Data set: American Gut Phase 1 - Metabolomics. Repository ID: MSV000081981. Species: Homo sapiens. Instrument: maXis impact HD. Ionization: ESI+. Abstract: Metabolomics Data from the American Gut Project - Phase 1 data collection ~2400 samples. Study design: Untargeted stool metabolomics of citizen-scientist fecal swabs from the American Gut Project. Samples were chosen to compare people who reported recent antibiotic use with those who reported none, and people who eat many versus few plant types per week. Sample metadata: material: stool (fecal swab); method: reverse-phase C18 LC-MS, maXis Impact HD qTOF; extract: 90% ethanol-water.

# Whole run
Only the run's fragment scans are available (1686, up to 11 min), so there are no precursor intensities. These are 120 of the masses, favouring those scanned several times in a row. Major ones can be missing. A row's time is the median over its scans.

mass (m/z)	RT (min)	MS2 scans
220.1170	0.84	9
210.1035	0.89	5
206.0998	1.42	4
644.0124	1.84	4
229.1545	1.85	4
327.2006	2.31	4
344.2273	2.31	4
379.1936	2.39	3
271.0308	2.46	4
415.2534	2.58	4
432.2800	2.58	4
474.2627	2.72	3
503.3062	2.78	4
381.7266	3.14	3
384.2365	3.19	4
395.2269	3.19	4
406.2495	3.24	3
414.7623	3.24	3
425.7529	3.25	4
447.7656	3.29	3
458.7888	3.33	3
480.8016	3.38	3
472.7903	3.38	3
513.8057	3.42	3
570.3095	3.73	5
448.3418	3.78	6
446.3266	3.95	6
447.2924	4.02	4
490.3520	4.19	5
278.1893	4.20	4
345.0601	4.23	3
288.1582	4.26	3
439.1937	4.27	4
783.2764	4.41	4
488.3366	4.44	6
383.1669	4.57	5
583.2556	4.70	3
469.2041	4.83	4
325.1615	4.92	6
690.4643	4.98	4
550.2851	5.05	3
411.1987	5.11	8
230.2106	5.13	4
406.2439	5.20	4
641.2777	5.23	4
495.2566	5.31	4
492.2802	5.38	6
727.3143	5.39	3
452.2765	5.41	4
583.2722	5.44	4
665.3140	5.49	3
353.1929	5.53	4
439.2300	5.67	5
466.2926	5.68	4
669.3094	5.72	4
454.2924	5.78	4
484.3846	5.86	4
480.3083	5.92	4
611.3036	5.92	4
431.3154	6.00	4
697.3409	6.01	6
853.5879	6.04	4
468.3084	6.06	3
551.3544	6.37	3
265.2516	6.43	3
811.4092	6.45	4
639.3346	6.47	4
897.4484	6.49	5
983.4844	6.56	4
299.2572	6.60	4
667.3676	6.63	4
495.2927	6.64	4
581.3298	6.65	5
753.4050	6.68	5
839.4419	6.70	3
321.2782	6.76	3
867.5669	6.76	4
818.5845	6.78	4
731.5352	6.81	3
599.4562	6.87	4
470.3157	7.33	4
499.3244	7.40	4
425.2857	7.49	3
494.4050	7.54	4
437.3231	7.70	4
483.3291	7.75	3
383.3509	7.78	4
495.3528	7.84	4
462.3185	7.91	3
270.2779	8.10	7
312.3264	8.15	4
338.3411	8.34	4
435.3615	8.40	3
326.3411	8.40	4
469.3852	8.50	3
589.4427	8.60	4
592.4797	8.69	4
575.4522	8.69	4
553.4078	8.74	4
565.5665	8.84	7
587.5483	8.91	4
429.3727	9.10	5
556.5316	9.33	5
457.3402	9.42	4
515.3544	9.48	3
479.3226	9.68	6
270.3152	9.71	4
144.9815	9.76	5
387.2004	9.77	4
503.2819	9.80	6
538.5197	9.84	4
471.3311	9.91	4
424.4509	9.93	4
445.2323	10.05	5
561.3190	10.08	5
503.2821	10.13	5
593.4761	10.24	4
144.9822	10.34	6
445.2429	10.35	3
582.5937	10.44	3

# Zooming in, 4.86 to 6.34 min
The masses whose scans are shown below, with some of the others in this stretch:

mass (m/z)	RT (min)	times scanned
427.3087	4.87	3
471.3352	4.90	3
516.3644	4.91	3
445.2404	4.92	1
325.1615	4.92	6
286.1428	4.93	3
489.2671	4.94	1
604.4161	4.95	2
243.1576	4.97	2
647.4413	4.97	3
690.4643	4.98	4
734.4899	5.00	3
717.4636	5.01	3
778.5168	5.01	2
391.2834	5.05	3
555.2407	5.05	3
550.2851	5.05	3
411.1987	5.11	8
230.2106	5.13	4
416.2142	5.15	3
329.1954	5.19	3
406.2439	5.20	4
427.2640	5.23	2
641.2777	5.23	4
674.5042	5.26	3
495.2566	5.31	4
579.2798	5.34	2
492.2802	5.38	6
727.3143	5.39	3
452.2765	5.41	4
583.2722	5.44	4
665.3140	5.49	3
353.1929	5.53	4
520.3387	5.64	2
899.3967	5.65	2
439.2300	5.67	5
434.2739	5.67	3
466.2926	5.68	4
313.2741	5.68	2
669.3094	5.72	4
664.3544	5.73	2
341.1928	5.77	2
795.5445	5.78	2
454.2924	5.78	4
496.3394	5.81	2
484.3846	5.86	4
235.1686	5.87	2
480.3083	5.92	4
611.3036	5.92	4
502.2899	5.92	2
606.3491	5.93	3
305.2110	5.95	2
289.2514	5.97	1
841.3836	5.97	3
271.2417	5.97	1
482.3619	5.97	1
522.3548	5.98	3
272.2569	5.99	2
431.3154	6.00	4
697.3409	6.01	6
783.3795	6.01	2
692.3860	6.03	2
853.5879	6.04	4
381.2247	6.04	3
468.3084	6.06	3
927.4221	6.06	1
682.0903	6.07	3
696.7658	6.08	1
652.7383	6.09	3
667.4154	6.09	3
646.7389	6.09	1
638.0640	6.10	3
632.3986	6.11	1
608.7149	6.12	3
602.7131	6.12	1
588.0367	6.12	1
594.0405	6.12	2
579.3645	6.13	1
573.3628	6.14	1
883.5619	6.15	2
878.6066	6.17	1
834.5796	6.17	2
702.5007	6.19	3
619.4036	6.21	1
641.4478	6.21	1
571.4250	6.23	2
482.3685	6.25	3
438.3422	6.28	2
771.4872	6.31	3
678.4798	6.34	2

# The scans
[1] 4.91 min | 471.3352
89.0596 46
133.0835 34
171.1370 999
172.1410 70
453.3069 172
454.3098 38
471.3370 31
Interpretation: Formula candidates: C24H47N4O3S+, score 0.11.

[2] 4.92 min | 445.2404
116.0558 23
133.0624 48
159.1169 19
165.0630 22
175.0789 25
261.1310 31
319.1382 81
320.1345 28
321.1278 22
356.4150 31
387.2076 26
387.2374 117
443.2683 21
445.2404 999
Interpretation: Ion formula C20H38NaO9+; adduct and structure open. A better scan would help confirm this.

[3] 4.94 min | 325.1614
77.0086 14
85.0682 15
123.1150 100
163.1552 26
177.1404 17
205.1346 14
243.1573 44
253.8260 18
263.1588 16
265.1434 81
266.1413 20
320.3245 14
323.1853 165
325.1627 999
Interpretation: Ion formula probably C15H26NaO6+. A better scan would help confirm this.

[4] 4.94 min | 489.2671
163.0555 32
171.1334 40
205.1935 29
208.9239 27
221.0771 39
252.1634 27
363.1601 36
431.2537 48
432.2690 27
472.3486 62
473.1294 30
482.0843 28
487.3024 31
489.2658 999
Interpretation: Ion formula probably C22H42NaO10+. A better scan would help confirm this.

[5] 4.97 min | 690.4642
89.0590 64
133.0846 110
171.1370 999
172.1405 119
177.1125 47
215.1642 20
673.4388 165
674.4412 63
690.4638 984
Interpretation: [M+NH4]+ of C32H64O14, probably CCCCCCCC(=O)OCCOCCOCCOCCOCCOCCOCCOCCOCCOCCOCCOCCO. Confidence 0.78. Class: Fatty Acyls.
Chance of each structure for C32H64O14 [M+NH4]+:
  CCCCCCCC(=O)OCCOCCOCCOCCOCCOCCOCCOCCOCCOCCOCCOCCO: 0.78
  other: 0.22
Peak assignments:
  690.4638 = C32H68NO14+ precursor
  673.4388 = C32H65O14+ (loss of NH3)
  177.1125 = C8H17O4+
  171.1370 = C10H19O2+
  89.0590 = C4H9O2+

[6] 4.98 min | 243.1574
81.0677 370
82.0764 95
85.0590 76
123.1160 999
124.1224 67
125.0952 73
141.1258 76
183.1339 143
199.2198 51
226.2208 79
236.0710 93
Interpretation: C13H23O4+; most likely C13H22O4 as [M+H]+. No structure assigned. A better scan would help confirm this. Confidence 0.83.
Peak assignments:
  125.0952 = C8H13O+
  123.1160 = C9H15+

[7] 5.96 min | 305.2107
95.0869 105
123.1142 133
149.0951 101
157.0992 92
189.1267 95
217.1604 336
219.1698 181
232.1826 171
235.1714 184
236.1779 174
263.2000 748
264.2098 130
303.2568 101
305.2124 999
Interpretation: Ion formula C19H29O3+; adduct and structure open.

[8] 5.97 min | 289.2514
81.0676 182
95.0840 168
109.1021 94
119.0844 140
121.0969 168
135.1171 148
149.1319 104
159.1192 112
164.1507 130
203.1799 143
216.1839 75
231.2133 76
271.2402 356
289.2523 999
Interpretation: Ion formula C20H33O+; adduct and structure open.

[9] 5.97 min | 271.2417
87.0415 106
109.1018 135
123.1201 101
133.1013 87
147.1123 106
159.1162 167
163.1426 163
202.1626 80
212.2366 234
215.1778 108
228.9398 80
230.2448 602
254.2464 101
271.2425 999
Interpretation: Ion formula C20H31+; adduct and structure open. A better scan would help confirm this. Some main peaks are unassigned, so the spectrum may be mixed.

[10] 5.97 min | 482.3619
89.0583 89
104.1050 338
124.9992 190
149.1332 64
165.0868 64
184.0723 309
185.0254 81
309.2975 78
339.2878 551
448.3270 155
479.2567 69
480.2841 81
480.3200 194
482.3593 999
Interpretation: Ion formula C24H53NO6P+; adduct and structure open. A better scan would help confirm this.

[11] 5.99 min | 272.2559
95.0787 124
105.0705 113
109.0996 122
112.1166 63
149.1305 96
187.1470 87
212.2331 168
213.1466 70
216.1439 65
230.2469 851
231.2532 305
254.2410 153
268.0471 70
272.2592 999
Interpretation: No confident match or formula.

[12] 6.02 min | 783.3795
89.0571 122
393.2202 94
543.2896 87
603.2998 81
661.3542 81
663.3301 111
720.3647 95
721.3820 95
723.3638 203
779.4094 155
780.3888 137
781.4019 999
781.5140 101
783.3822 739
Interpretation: Unknown.

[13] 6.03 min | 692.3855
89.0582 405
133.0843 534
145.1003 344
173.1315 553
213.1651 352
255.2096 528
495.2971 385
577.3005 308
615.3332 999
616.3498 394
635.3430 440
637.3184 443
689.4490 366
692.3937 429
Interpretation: Ion formula probably C33H58NO14+. A better scan would help confirm this.

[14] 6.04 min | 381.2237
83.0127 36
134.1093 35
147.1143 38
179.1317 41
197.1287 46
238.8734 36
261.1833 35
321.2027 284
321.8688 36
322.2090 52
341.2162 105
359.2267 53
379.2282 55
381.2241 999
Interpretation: Ion formula probably C19H34NaO6+. A better scan would help confirm this. Confidence 0.72.
Peak assignments:
  381.2241 = C19H34NaO6+ precursor
  321.2027 = C17H30NaO4+ (loss of C2H4O2)
  134.1093 = C10H14+•
  83.0127 = C4H3O2+

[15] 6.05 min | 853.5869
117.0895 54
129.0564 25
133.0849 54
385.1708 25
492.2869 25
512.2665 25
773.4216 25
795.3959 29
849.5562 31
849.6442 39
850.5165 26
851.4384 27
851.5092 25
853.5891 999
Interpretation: Ion formula probably C42H86NaO15+. Another ion of the same compound would help confirm this.

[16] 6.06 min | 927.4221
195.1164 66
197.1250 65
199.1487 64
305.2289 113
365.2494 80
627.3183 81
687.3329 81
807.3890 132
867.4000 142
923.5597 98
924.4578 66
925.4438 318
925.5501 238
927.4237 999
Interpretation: Ion formula probably C43H68NaO20+. A better scan would help confirm this.

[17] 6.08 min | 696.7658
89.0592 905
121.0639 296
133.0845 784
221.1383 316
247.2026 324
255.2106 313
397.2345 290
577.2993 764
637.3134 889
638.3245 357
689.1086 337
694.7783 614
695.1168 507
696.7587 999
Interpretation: Low-mass fragments fit 89.0592 C4H9O2+. Commonly read as 89.0592 (polyethylene glycol unit), though other structures fit.

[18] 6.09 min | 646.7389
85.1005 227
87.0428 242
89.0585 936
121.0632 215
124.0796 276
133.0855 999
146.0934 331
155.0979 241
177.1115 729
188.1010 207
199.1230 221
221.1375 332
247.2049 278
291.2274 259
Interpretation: Low-mass fragments fit 85.1005 C6H13+.

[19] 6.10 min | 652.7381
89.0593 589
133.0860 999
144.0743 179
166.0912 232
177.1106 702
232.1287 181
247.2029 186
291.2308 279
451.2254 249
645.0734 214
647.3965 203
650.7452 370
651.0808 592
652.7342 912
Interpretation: Low-mass fragments fit 133.0860 C6H13O3+, 89.0593 C4H9O2+. Commonly read as 133.0860 (polyethylene glycol unit), 89.0593 (polyethylene glycol unit), though other structures fit.

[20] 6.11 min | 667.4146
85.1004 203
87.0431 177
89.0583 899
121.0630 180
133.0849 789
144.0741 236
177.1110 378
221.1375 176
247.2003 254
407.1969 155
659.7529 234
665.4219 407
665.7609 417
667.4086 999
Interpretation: Low-mass fragments fit 87.0431 C4H7O2+, 85.1004 C6H13+.

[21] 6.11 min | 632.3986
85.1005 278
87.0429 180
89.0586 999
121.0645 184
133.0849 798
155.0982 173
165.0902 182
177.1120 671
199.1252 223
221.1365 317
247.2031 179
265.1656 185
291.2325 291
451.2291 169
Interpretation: Ion formula probably C32H58NO11+. A better scan would help confirm this. Confidence 0.84.
Peak assignments:
  291.2325 = C19H31O2+
  265.1656 = C12H25O6+
  221.1365 = C10H21O5+
  177.1120 = C8H17O4+
  165.0902 = C10H13O2+
  133.0849 = C6H13O3+
  121.0645 = C8H9O+
  89.0586 = C4H9O2+
  87.0429 = C4H7O2+
  85.1005 = C6H13+

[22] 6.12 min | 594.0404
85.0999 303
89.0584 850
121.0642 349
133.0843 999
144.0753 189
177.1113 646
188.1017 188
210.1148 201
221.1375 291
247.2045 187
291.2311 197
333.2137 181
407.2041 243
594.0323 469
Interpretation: No annotation.

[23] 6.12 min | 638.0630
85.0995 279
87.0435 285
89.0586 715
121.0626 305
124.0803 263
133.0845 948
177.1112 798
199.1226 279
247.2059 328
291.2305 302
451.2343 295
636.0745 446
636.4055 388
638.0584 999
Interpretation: Low-mass fragments fit 89.0586 C4H9O2+, 87.0435 C4H7O2+. Commonly read as 89.0586 (polyethylene glycol unit), though other structures fit.

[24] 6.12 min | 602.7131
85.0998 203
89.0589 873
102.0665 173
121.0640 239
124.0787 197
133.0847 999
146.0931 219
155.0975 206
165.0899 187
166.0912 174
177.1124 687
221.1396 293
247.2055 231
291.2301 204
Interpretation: Low-mass fragments fit 89.0589 C4H9O2+. Commonly read as 89.0589 (polyethylene glycol unit), though other structures fit.

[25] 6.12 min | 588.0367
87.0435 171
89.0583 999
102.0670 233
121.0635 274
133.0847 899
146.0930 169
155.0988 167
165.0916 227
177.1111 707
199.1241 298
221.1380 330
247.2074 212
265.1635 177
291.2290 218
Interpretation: Low-mass fragments fit 165.0916 C10H13O2+, 87.0435 C4H7O2+.

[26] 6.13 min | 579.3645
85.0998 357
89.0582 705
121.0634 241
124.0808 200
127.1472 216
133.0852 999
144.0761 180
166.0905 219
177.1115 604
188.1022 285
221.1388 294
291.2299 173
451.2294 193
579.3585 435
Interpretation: Low-mass fragments fit 144.0761 C5H10N3O2+, 127.1472 C9H19+.

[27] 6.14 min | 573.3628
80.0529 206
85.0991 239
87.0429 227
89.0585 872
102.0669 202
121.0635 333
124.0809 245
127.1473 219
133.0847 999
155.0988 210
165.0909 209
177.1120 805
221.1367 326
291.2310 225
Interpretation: C30H53O10+; most likely C30H52O10 as [M+H]+. No structure assigned. Confidence 0.84.
Peak assignments:
  291.2310 = C19H31O2+
  221.1367 = C10H21O5+
  177.1120 = C8H17O4+
  165.0909 = C10H13O2+
  133.0847 = C6H13O3+
  127.1473 = C9H19+
  87.0429 = C4H7O2+

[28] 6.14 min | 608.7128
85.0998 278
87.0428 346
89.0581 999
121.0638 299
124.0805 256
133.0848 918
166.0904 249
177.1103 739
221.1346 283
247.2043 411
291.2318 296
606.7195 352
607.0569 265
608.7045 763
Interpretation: Unassigned.

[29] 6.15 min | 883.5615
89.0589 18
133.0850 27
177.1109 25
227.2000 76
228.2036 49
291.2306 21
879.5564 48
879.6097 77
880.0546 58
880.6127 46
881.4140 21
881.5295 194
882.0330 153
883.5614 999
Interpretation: Ion formula probably C42H84NaO17+.

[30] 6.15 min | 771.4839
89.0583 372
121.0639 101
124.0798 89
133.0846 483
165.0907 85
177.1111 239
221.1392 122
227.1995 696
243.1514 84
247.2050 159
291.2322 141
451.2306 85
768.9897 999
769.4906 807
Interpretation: Ion formula probably C39H72NaO13+. A better scan would help confirm this.

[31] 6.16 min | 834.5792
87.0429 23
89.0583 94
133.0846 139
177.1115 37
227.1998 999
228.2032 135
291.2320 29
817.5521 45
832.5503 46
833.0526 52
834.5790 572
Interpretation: Likely CCCCCCCCCCCC(=O)OCCOCCOCCOCCOCCOCCOCCOCCOCCOCCOCCOCCOCCOCCO or a close isomer (C40H80O16, [M+NH4]+). Confidence 0.76. Class: Fatty Acyls.
Peak assignments:
  834.5790 = C40H84NO16+ precursor
  817.5521 = C40H81O16+ (loss of NH3)
  227.1998 = C14H27O2+

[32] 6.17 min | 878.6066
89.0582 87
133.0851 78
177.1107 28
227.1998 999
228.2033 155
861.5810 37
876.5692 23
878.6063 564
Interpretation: Likely CCCCCCCCCCCC(=O)OCCOCCOCCOCCOCCOCCOCCOCCOCCOCCOCCOCCOCCOCCOCCO or a close isomer (C42H84O17, [M+NH4]+). Confidence 0.76. Class: Fatty Acyls.
Peak assignments:
  878.6063 = C42H88NO17+ precursor
  227.1998 = C14H27O2+
  133.0851 = C6H13O3+

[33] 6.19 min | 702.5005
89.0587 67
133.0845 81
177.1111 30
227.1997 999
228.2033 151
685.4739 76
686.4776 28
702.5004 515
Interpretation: Likely CCCCCCCCCCCC(=O)OCCOCCOCCOCCOCCOCCOCCOCCOCCOCCOCCO or a close isomer (C34H68O13, [M+NH4]+). Confidence 0.76. Class: Fatty Acyls.
Peak assignments:
  702.5004 = C34H72NO13+ precursor
  685.4739 = C34H69O13+ (loss of NH3)
  227.1997 = C14H27O2+
  89.0587 = C4H9O2+

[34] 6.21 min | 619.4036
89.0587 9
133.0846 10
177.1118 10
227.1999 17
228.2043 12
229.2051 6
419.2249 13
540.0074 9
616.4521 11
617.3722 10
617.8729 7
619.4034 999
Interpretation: Tentatively CCCCCCCCCCCC(=O)OCCOCCOCCOCCOCCOCCOCCOCCOCCO or a related isomer (C30H60O11, [M+Na]+).

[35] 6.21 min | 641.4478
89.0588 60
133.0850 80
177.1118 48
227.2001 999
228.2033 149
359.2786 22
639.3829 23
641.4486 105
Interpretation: Likely CCCCCCCCCCCC(=O)OCCOCCOCCOCCOCCOCCOCCOCCOCCOCCO or a close isomer (C32H64O12, [M+H]+). Confidence 0.78. Class: Fatty Acyls.
Peak assignments:
  641.4486 = C32H65O12+ precursor
  227.2001 = C14H27O2+
  177.1118 = C8H17O4+
  133.0850 = C6H13O3+
  89.0588 = C4H9O2+

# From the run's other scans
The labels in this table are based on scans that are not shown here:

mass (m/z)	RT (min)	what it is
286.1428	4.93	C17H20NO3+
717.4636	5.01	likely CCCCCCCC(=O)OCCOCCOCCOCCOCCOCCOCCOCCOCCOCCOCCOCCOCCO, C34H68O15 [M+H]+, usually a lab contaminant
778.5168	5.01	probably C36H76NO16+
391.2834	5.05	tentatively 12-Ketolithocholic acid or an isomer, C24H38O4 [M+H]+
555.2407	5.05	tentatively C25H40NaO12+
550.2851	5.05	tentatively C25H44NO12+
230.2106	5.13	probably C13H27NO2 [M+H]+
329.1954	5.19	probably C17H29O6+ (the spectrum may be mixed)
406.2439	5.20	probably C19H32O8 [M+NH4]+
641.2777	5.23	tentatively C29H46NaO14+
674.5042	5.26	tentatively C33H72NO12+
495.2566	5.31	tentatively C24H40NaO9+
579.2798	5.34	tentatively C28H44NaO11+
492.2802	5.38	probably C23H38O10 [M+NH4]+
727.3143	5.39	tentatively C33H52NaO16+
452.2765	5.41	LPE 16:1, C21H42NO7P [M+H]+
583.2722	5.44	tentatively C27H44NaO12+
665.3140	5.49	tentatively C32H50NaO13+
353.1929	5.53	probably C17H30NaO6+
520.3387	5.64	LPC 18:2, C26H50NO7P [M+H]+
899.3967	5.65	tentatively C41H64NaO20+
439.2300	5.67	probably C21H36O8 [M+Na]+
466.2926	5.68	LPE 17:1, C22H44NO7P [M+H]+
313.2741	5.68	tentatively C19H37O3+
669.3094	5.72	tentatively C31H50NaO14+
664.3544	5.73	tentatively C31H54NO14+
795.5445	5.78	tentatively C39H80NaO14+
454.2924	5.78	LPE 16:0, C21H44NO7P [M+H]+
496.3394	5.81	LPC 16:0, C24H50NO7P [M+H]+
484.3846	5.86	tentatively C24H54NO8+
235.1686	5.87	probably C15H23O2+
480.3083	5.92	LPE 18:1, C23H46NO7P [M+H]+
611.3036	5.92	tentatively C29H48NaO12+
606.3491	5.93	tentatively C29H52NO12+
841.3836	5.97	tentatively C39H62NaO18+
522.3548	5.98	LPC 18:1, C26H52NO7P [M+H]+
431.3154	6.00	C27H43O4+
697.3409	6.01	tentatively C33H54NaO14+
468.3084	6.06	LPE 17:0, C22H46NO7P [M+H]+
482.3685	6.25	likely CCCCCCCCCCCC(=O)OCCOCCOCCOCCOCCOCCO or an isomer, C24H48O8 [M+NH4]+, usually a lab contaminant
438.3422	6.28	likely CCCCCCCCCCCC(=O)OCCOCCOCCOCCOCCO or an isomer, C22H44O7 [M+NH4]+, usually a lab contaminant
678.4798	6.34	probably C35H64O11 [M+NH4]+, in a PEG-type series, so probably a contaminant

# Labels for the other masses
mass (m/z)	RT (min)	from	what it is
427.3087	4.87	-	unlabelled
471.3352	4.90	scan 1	unlabelled
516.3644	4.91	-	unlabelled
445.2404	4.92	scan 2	probably C20H38NaO9+
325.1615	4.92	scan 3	tentatively C15H26NaO6+
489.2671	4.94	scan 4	tentatively C22H42NaO10+
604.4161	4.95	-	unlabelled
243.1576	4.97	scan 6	probably C13H22O4 [M+H]+
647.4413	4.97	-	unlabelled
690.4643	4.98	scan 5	likely CCCCCCCC(=O)OCCOCCOCCOCCOCCOCCOCCOCCOCCOCCOCCOCCO, C32H64O14 [M+NH4]+, usually a lab contaminant
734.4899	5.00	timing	probably [M+NH4]+ of the molecule that gives 717.4636 (C34H68O15), usually a lab contaminant
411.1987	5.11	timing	probably [M+Na]+ of the molecule that gives 406.2439 (C19H32O8)
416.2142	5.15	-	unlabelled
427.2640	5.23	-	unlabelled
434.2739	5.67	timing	probably [M+NH4]+ of the molecule that gives 439.2300 (C21H36O8)
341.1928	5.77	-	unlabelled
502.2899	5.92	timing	probably [M+Na]+ of the molecule that gives 480.3083 (LPE 18:1)
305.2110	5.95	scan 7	probably C19H29O3+
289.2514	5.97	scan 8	probably C20H33O+
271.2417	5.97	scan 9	probably C20H31+ (the spectrum may be mixed)
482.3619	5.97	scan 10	probably C24H53NO6P+
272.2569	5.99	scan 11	unlabelled
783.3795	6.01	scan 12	unlabelled
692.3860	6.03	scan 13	tentatively C33H58NO14+
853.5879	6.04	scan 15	tentatively C42H86NaO15+
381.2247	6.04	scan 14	tentatively C19H34NaO6+
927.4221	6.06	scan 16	tentatively C43H68NaO20+
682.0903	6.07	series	probably a PEG-type polymer or detergent, one of a series with steps of C2H4O
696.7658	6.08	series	probably a PEG-type polymer or detergent, one of a series with steps of C2H4O
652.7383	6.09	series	probably a PEG-type polymer or detergent, one of a series with steps of C2H4O
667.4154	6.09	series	probably a PEG-type polymer or detergent, one of a series with steps of C2H4O
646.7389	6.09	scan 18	unlabelled
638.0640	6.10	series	probably a PEG-type polymer or detergent, one of a series with steps of C2H4O
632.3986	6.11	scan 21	tentatively C32H58NO11+
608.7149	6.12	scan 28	unlabelled
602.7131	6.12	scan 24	unlabelled
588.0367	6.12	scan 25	unlabelled
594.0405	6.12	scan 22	unlabelled
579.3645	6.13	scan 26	unlabelled
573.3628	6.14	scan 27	probably C30H52O10 [M+H]+
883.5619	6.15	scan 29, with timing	probably [M+Na]+ of the molecule that gives 878.6066 (C42H84O17), usually a lab contaminant
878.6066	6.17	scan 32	likely CCCCCCCCCCCC(=O)OCCOCCOCCOCCOCCOCCOCCOCCOCCOCCOCCOCCOCCOCCOCCO or an isomer, C42H84O17 [M+NH4]+, usually a lab contaminant
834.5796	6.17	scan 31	likely CCCCCCCCCCCC(=O)OCCOCCOCCOCCOCCOCCOCCOCCOCCOCCOCCOCCOCCOCCO or an isomer, C40H80O16 [M+NH4]+, usually a lab contaminant
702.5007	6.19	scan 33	likely CCCCCCCCCCCC(=O)OCCOCCOCCOCCOCCOCCOCCOCCOCCOCCOCCO or an isomer, C34H68O13 [M+NH4]+, usually a lab contaminant
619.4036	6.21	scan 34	tentatively CCCCCCCCCCCC(=O)OCCOCCOCCOCCOCCOCCOCCOCCOCCO or an isomer, C30H60O11 [M+Na]+, usually a lab contaminant
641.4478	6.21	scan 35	likely CCCCCCCCCCCC(=O)OCCOCCOCCOCCOCCOCCOCCOCCOCCOCCO or an isomer, C32H64O12 [M+H]+, usually a lab contaminant
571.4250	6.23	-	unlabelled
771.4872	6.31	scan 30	tentatively C39H72NaO13+, in a PEG-type series, so probably a contaminant

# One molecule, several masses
- At 5.01 min, 2 masses probably come from one molecule, likely CCCCCCCC(=O)OCCOCCOCCOCCOCCOCCOCCOCCOCCOCCOCCOCCOCCO (C34H68O15), usually a lab contaminant: 717.4636 [M+H]+ and 734.4899 [M+NH4]+.
- At 5.20 min, 2 masses probably come from one molecule, C19H32O8: 406.2439 [M+NH4]+ and 411.1987 [M+Na]+.
- At 5.67 min, 2 masses probably come from one molecule, C21H36O8: 439.2300 [M+Na]+ and 434.2739 [M+NH4]+.
- At 5.92 min, 2 masses probably come from one molecule, LPE 18:1 (C23H46NO7P): 480.3083 [M+H]+ and 502.2899 [M+Na]+.
- At 6.17 min, 2 masses probably come from one molecule, likely CCCCCCCCCCCC(=O)OCCOCCOCCOCCOCCOCCOCCOCCOCCOCCOCCOCCOCCOCCOCCO or an isomer (C42H84O17), usually a lab contaminant: 878.6066 [M+NH4]+ and 883.5619 [M+Na]+.